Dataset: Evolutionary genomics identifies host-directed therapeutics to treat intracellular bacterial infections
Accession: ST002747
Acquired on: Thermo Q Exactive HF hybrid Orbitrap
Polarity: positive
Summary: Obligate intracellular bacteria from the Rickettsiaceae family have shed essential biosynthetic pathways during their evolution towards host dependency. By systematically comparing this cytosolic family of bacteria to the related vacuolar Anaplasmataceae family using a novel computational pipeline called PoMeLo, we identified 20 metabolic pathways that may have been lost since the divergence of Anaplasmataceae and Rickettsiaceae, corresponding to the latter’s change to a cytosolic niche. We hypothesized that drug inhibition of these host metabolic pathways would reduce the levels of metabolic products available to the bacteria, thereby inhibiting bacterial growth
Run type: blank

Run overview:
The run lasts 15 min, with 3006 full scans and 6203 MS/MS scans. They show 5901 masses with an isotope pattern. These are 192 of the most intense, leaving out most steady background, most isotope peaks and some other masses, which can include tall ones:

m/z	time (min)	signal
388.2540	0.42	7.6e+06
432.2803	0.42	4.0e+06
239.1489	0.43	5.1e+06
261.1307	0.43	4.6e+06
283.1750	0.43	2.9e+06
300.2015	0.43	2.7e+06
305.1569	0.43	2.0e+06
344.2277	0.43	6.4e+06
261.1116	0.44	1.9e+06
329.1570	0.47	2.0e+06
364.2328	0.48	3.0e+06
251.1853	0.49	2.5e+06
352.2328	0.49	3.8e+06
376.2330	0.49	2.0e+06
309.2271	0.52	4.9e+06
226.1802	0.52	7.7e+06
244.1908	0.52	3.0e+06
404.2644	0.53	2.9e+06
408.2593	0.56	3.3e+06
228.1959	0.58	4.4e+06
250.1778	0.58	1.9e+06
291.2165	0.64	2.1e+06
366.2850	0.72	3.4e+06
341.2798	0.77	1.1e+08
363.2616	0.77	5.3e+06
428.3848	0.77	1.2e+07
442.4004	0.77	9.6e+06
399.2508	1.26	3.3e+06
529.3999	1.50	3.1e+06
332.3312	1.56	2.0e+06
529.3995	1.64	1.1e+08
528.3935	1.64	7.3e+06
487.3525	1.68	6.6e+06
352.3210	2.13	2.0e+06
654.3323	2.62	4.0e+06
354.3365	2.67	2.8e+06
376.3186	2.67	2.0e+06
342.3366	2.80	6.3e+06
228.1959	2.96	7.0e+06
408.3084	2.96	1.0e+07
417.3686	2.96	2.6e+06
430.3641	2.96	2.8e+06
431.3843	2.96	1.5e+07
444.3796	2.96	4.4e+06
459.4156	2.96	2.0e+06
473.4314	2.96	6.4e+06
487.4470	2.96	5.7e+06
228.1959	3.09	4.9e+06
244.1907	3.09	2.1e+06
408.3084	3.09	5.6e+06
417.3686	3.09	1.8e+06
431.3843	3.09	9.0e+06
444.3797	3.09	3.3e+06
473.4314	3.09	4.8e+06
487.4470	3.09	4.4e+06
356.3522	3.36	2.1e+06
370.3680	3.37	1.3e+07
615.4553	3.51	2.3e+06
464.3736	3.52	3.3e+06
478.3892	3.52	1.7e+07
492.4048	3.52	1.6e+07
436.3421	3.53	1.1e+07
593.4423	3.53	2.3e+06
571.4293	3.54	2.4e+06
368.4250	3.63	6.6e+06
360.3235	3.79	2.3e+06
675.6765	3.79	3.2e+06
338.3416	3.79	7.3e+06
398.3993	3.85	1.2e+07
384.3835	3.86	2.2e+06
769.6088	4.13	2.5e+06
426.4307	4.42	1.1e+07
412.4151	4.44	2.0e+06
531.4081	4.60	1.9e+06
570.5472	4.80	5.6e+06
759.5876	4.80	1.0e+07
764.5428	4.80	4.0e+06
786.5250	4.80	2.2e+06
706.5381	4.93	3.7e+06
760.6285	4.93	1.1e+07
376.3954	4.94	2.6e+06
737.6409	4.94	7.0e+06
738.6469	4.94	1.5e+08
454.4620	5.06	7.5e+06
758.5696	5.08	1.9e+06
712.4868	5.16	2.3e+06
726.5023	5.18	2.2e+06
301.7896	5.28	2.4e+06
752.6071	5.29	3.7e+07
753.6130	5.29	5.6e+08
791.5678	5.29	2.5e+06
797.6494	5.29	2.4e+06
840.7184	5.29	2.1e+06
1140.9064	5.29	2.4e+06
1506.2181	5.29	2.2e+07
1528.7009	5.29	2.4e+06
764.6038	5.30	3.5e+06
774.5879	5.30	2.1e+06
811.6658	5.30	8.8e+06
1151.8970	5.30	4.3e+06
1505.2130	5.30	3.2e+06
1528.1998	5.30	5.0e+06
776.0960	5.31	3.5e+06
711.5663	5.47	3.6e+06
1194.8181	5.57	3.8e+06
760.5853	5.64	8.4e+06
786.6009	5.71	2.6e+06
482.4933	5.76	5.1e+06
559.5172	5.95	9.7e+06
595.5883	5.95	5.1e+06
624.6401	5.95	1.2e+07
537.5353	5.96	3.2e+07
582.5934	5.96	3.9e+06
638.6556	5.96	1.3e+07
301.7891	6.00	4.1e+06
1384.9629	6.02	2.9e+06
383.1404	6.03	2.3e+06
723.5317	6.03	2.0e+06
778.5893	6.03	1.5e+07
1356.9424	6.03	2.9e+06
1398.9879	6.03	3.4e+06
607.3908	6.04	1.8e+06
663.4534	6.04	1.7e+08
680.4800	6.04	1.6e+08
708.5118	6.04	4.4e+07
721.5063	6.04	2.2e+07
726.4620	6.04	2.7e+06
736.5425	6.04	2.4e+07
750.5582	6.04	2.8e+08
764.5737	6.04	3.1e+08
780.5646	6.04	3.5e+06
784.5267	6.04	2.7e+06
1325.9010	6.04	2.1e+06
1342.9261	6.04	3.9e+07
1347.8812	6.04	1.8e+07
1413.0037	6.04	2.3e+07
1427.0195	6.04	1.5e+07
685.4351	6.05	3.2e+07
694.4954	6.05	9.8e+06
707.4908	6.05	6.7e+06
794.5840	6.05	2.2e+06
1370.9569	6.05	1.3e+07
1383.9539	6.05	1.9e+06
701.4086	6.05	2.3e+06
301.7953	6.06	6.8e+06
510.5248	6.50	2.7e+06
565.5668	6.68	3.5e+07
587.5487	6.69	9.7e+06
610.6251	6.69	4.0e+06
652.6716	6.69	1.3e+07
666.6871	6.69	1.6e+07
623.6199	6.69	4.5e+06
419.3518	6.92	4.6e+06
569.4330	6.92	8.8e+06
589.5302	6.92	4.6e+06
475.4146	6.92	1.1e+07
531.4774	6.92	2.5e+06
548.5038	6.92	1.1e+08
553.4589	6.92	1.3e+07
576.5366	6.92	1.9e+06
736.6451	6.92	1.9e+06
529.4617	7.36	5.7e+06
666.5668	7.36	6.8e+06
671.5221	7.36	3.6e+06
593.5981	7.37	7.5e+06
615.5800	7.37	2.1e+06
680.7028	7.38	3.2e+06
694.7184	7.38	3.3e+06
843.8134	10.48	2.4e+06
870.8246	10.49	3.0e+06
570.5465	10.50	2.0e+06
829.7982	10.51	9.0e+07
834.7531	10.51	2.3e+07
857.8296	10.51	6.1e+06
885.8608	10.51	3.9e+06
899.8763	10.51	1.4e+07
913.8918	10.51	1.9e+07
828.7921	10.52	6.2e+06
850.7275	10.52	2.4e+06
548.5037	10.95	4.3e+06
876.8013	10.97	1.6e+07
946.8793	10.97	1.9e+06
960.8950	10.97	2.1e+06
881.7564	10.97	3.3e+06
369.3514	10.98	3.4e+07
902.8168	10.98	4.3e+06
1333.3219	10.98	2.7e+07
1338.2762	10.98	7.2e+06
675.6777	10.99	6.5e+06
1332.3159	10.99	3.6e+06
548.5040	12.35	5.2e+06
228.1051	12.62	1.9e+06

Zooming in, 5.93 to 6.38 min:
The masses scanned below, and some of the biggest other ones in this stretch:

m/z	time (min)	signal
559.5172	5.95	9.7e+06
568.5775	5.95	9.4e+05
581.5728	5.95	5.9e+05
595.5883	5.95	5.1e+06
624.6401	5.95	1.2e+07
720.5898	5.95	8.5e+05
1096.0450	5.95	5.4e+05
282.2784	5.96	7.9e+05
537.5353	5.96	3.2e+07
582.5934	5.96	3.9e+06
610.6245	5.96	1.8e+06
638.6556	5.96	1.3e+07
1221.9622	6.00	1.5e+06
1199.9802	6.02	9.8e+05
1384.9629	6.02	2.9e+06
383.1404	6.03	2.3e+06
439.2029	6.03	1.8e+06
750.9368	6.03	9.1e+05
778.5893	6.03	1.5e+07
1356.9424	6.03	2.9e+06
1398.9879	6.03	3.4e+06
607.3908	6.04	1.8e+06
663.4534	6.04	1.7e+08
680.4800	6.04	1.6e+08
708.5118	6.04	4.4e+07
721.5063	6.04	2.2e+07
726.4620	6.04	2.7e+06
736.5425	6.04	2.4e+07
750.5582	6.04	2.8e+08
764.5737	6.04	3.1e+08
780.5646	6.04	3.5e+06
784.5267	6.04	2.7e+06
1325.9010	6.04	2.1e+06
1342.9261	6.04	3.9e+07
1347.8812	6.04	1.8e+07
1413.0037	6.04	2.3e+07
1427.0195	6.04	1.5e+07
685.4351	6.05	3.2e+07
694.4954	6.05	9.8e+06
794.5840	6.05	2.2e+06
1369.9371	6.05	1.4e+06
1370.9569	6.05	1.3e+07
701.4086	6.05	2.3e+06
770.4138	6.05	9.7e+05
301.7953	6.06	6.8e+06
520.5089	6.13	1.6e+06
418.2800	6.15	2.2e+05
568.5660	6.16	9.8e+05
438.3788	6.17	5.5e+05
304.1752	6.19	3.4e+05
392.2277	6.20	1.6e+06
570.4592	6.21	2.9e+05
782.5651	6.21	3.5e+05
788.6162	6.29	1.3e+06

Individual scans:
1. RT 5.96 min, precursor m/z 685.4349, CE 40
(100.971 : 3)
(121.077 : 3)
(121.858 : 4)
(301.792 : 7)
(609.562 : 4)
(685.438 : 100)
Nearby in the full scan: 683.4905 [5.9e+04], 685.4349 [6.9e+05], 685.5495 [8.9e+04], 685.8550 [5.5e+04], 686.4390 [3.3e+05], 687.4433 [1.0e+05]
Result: Ion formula probably C42H63NaO4P+. This ion alone may not settle the call.

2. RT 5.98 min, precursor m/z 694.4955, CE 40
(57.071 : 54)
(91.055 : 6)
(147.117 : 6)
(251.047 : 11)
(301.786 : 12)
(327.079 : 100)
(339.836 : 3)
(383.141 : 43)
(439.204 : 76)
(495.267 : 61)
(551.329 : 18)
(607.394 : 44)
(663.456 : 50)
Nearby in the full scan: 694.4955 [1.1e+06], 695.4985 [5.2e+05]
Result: Small ions: 147.117 C11H15+, 91.055 C7H7+. No formula scored well. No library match.

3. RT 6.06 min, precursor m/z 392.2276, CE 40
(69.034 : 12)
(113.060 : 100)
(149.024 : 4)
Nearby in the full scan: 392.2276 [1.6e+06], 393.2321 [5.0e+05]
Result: Tentatively C=C(C)C(=O)OCCOCCOCCOCCOCCOC(=O)C(=C)C or a related isomer (C18H30O8, [M+NH4]+).
Structure candidates for C18H30O8 [M+NH4]+, most likely first:
- C=C(C)C(=O)OCCOCCOCCOCCOCCOC(=O)C(=C)C: 37%
- not listed: 63%
Peaks:
- 113.060 C6H9O2+
- 69.034 C4H5O+

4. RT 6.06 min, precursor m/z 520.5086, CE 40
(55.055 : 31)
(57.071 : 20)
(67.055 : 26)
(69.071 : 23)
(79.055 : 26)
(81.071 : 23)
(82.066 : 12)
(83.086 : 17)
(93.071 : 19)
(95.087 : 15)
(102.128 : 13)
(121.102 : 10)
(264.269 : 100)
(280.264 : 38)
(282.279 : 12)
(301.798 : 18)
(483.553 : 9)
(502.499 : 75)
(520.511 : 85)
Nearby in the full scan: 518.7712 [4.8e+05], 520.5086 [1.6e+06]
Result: The ion is C34H66NO2+.

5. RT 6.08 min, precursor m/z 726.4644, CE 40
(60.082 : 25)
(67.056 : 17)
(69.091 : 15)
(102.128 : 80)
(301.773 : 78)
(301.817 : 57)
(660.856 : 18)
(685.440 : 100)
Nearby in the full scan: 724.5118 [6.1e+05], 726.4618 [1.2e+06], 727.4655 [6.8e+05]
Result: Small ions: 102.128 C6H16N+, 60.082 C3H10N+. No formula scored well. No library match.

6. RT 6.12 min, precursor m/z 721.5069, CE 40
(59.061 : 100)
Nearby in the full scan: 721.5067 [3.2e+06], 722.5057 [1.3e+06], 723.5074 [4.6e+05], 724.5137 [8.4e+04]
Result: Ion formula probably C44H70N2O4P+. This ion alone may not settle the call.
Peaks:
- 59.061 C2H7N2+

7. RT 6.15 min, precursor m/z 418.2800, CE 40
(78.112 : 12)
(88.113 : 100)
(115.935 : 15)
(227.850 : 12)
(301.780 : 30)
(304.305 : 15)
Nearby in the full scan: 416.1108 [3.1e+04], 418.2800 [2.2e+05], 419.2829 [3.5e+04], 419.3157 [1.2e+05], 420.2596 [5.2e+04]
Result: Small ions: 88.113 C5H14N+. Formula candidates: C21H40NO7+, score 0.17. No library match.

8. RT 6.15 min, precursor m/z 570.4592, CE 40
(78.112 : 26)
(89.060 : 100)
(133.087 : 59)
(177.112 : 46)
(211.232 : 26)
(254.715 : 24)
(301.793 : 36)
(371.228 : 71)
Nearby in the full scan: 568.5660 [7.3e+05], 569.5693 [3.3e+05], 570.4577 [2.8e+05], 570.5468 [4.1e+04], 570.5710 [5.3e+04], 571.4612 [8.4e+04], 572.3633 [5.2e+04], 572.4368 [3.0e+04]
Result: Ion formula probably C29H64NO9+. A better scan would help confirm this.

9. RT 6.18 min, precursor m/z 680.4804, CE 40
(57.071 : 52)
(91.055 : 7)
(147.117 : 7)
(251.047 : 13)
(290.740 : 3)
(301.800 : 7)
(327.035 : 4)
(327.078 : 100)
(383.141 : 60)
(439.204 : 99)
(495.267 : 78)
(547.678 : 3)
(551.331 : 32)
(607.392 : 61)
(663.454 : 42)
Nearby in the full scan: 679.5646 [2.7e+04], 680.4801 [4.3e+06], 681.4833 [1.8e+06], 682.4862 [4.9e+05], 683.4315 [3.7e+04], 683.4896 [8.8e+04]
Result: This mass peaks at the same time as that of scan 1, and together they fit one molecule, C42H63O4P, as [M+Na]+ there and [M+NH4]+ here. So this ion is probably C42H67NO4P+.

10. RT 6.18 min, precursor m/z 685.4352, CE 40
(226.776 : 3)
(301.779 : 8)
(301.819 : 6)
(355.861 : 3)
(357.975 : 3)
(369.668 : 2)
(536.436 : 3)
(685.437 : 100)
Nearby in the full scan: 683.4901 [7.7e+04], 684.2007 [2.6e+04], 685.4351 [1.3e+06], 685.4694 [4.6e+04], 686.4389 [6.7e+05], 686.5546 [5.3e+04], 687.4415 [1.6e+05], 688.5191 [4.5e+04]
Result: Ion formula probably C42H63NaO4P+. This ion alone may not settle the call.

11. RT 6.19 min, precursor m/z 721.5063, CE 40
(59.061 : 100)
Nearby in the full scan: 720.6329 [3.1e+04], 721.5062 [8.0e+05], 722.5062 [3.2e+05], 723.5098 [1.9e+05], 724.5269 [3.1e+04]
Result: Ion formula probably C44H70N2O4P+. This ion alone may not settle the call.
Peaks:
- 59.061 C2H7N2+

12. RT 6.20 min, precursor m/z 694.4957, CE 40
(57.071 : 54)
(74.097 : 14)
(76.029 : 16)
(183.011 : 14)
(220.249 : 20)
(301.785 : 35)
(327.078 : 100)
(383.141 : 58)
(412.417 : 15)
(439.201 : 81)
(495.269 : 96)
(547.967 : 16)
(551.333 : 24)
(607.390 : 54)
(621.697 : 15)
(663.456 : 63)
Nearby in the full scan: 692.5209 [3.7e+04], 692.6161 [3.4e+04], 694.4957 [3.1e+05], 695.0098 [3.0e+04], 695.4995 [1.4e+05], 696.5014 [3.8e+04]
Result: Ion formula probably C43H69NO4P+. A better scan would help confirm this.

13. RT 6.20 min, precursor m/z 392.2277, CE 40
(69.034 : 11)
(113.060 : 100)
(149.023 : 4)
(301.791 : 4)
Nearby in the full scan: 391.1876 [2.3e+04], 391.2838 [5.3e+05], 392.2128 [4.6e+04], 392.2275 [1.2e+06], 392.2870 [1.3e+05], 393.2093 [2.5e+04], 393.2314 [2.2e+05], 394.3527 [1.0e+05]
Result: Tentatively C=C(C)C(=O)OCCOCCOCCOCCOCCOC(=O)C(=C)C (C18H30O8, [M+NH4]+).
Structure candidates for C18H30O8 [M+NH4]+, most likely first:
- C=C(C)C(=O)OCCOCCOCCOCCOCCOC(=O)C(=C)C: 68%
- not listed: 32%
Peaks:
- 113.060 C6H9O2+
- 69.034 C4H5O+

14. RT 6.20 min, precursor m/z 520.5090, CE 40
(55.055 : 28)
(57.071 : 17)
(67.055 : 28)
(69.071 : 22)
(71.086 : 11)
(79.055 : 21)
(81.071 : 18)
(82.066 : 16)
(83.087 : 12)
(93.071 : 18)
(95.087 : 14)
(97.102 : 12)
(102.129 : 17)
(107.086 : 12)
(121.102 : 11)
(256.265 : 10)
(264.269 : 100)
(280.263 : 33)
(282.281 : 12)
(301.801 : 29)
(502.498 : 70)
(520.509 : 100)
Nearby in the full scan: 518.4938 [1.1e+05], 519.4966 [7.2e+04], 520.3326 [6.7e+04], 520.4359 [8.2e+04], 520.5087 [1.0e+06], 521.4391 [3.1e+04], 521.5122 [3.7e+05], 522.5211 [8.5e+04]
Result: Small ions: 121.102 C9H13+, 107.086 C8H11+, 97.102 C7H13+, 95.087 C7H11+, 93.071 C7H9+, 82.066 C5H8N+, 71.086 C5H11+. No formula scored well. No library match.

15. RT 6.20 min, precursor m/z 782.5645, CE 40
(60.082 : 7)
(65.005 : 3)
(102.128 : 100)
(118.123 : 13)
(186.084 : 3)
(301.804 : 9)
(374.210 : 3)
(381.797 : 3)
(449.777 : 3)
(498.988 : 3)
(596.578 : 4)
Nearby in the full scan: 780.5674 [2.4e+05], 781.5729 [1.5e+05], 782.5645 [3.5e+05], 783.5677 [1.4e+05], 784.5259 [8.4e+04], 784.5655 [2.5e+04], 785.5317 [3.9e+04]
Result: C42H82NNaO8P+; most likely C42H82NO8P as [M+Na]+. No structure assigned. This ion alone may not settle the call.
Peaks:
- 118.123 C6H16NO+
- 102.128 C6H16N+
- 60.082 C3H10N+

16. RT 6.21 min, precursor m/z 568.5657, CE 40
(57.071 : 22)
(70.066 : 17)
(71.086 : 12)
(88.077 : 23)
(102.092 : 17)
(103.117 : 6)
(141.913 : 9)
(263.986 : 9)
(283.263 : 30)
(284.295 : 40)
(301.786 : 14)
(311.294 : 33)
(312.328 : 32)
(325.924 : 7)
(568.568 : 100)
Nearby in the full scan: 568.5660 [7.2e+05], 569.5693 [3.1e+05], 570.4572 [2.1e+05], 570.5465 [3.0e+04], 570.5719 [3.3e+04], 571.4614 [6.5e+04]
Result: The ion is C36H74NO3+. A better scan would help confirm this.

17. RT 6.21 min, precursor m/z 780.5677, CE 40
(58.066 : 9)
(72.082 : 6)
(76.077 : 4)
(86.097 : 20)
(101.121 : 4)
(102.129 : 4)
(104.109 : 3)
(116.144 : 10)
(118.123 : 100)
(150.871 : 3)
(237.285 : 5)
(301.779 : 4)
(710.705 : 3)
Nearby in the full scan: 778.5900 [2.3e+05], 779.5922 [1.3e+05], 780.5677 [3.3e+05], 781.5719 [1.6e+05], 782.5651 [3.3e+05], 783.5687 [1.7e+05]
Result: Ion formula probably C43H84KNO6P+. This ion alone may not settle the call.
Peaks:
- 118.123 C6H16NO+
- 116.144 C7H18N+
- 102.129 C6H16N+
- 86.097 C5H12N+
- 76.077 C3H10NO+
- 72.082 C4H10N+
- 58.066 C3H8N+

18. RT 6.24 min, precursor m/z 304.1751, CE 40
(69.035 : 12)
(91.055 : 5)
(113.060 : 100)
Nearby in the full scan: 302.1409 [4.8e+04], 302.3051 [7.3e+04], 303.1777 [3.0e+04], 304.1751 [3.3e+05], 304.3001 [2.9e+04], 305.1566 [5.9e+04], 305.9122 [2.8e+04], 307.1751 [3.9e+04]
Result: Likely C=C(C)C(=O)OCCOCCOCCOC(=O)C(=C)C (C14H22O6, [M+NH4]+). Class: Carboxylic acids and derivatives.
Structure candidates for C14H22O6 [M+NH4]+, most likely first:
- C=C(C)C(=O)OCCOCCOCCOC(=O)C(=C)C: 75%
- not listed: 25%
Peaks:
- 113.060 C6H9O2+ (*CCOC(=O)C(=C)C)
- 91.055 C7H7+
- 69.035 C4H5O+ (*C(=O)C(=C)C)

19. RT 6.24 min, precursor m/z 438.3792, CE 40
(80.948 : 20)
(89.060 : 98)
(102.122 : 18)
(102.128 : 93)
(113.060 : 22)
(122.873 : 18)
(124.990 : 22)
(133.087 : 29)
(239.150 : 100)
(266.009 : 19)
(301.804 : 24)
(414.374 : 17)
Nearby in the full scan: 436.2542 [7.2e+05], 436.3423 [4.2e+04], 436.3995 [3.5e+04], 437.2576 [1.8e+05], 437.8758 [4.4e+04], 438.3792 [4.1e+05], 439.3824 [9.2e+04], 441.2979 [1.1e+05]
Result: Ion formula probably C23H52NO6+. Class: Organooxygen compounds.
Peaks:
- 239.150 C10H23O6+
- 113.060 C6H9O2+

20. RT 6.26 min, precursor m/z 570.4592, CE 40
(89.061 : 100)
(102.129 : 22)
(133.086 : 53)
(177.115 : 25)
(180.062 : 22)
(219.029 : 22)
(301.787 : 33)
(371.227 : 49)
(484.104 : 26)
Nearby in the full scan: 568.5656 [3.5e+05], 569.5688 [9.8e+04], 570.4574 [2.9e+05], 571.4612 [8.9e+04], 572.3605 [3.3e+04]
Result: Ion formula probably C29H64NO9+. A better scan would help confirm this.
Peaks:
- 177.115 C11H15NO+•
- 133.086 C6H13O3+
- 89.061 C4H9O2+

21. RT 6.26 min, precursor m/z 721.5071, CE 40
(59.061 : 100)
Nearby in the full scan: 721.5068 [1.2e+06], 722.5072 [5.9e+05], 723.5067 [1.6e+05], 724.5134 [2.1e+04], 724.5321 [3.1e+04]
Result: Ion formula probably C44H70N2O4P+. This ion alone may not settle the call.
Peaks:
- 59.061 C2H7N2+

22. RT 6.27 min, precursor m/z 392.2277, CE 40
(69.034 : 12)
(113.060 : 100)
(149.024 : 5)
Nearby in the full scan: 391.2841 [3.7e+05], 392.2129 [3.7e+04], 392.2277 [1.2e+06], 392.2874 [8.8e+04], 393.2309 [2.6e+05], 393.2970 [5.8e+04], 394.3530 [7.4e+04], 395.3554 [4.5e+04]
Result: Tentatively C=C(C)C(=O)OCCOCCOCCOCCOCCOC(=O)C(=C)C (C18H30O8, [M+NH4]+).
Structure candidates for C18H30O8 [M+NH4]+, most likely first:
- C=C(C)C(=O)OCCOCCOCCOCCOCCOC(=O)C(=C)C: 68%
- not listed: 32%
Peaks:
- 149.024 C8H5O3+
- 113.060 C6H9O2+
- 69.034 C4H5O+

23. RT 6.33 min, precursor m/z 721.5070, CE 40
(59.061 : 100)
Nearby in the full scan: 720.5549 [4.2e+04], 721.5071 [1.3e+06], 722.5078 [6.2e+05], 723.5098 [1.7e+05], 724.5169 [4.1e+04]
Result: Ion formula probably C44H70N2O4P+. This ion alone may not settle the call.
Peaks:
- 59.061 C2H7N2+

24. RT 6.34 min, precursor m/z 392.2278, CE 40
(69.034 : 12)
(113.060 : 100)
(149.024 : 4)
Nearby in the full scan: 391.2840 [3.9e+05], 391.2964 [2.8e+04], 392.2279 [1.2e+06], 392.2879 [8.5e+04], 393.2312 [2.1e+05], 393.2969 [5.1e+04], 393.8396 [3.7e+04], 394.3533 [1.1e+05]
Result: C18H34NO8+; most likely C18H30O8 as [M+NH4]+. No structure assigned.
Structure candidates for C18H30O8 [M+NH4]+, most likely first:
- C=C(C)C(=O)OCCOCCOCCOCCOCCOC(=O)C(=C)C: 53%
- not listed: 47%
Peaks:
- 113.060 C6H9O2+
- 69.034 C4H5O+

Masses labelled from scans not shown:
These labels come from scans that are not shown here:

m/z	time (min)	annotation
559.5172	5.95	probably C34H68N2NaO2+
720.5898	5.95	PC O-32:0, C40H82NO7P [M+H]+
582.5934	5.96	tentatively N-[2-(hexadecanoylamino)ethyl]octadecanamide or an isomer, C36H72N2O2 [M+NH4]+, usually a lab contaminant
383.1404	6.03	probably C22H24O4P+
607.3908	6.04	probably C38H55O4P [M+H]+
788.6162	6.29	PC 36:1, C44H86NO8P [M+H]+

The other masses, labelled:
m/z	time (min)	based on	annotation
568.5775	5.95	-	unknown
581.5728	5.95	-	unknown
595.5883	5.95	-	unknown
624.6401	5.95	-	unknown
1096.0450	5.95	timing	probably [2M+Na]+ of the molecule that gives 559.5172 (C34H68N2O2)
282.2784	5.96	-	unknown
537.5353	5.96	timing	probably [M+H]+ of the molecule that gives 559.5172 (C34H68N2O2)
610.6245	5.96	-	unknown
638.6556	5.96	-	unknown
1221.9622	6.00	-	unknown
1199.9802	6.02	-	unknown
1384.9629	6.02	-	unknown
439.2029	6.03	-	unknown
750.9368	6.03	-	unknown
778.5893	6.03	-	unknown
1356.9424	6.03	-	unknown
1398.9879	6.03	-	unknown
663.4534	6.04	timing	probably [M+H]+ of the molecule that gives 680.4800 (tentatively C42H63O4P)
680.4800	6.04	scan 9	tentatively C42H67NO4P+, which with 663.4534, 685.4351, 701.4086, 1325.9010, 1347.8812 and 1342.9261 fits [M+NH4]+ of C42H63O4P
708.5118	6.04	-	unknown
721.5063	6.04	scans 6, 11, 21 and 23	tentatively C44H70N2O4P+
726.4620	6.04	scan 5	unknown
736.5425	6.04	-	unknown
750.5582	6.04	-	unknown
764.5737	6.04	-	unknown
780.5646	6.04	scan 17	tentatively C43H84KNO6P+
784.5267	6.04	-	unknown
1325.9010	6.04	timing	probably [2M+H]+ of the molecule that gives 680.4800 (tentatively C42H63O4P)
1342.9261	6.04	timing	probably [2M+NH4]+ of the molecule that gives 680.4800 (tentatively C42H63O4P)
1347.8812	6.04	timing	probably [2M+Na]+ of the molecule that gives 680.4800 (tentatively C42H63O4P)
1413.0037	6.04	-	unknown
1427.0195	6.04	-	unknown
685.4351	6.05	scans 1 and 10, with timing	probably [M+Na]+ of the molecule that gives 680.4800 (tentatively C42H63O4P)
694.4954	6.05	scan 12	tentatively C43H69NO4P+
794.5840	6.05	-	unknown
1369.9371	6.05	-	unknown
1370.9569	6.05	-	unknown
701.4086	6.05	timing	probably [M+K]+ of the molecule that gives 680.4800 (tentatively C42H63O4P)
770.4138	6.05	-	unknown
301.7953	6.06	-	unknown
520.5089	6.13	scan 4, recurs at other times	probably C34H66NO2+ (perhaps background, or a peak's tail)
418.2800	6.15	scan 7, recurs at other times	unknown (perhaps background, or a peak's tail)
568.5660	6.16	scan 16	probably C36H74NO3+
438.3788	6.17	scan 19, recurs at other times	tentatively C23H52NO6+ (perhaps background, or a peak's tail)
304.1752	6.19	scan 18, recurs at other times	likely C=C(C)C(=O)OCCOCCOCCOC(=O)C(=C)C, C14H22O6 [M+NH4]+, usually a lab contaminant (perhaps background, or a peak's tail)
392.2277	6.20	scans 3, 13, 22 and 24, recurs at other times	tentatively C=C(C)C(=O)OCCOCCOCCOCCOCCOC(=O)C(=C)C or an isomer, C18H30O8 [M+NH4]+, usually a lab contaminant (perhaps background, or a peak's tail)
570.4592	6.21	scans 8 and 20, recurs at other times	tentatively C29H64NO9+ (perhaps background, or a peak's tail)
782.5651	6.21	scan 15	probably C42H82NO8P [M+Na]+

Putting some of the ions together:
- At 5.95 min, 3 masses probably come from one molecule, C34H68N2O2: 559.5172 [M+Na]+, 537.5353 [M+H]+ and 1096.0450 [2M+Na]+.
- At 6.04 min, 7 masses probably come from one molecule, C42H63O4P: 680.4800 [M+NH4]+, 663.4534 [M+H]+, 685.4351 [M+Na]+, 701.4086 [M+K]+, 1325.9010 [2M+H]+, 1347.8812 [2M+Na]+ and 1342.9261 [2M+NH4]+.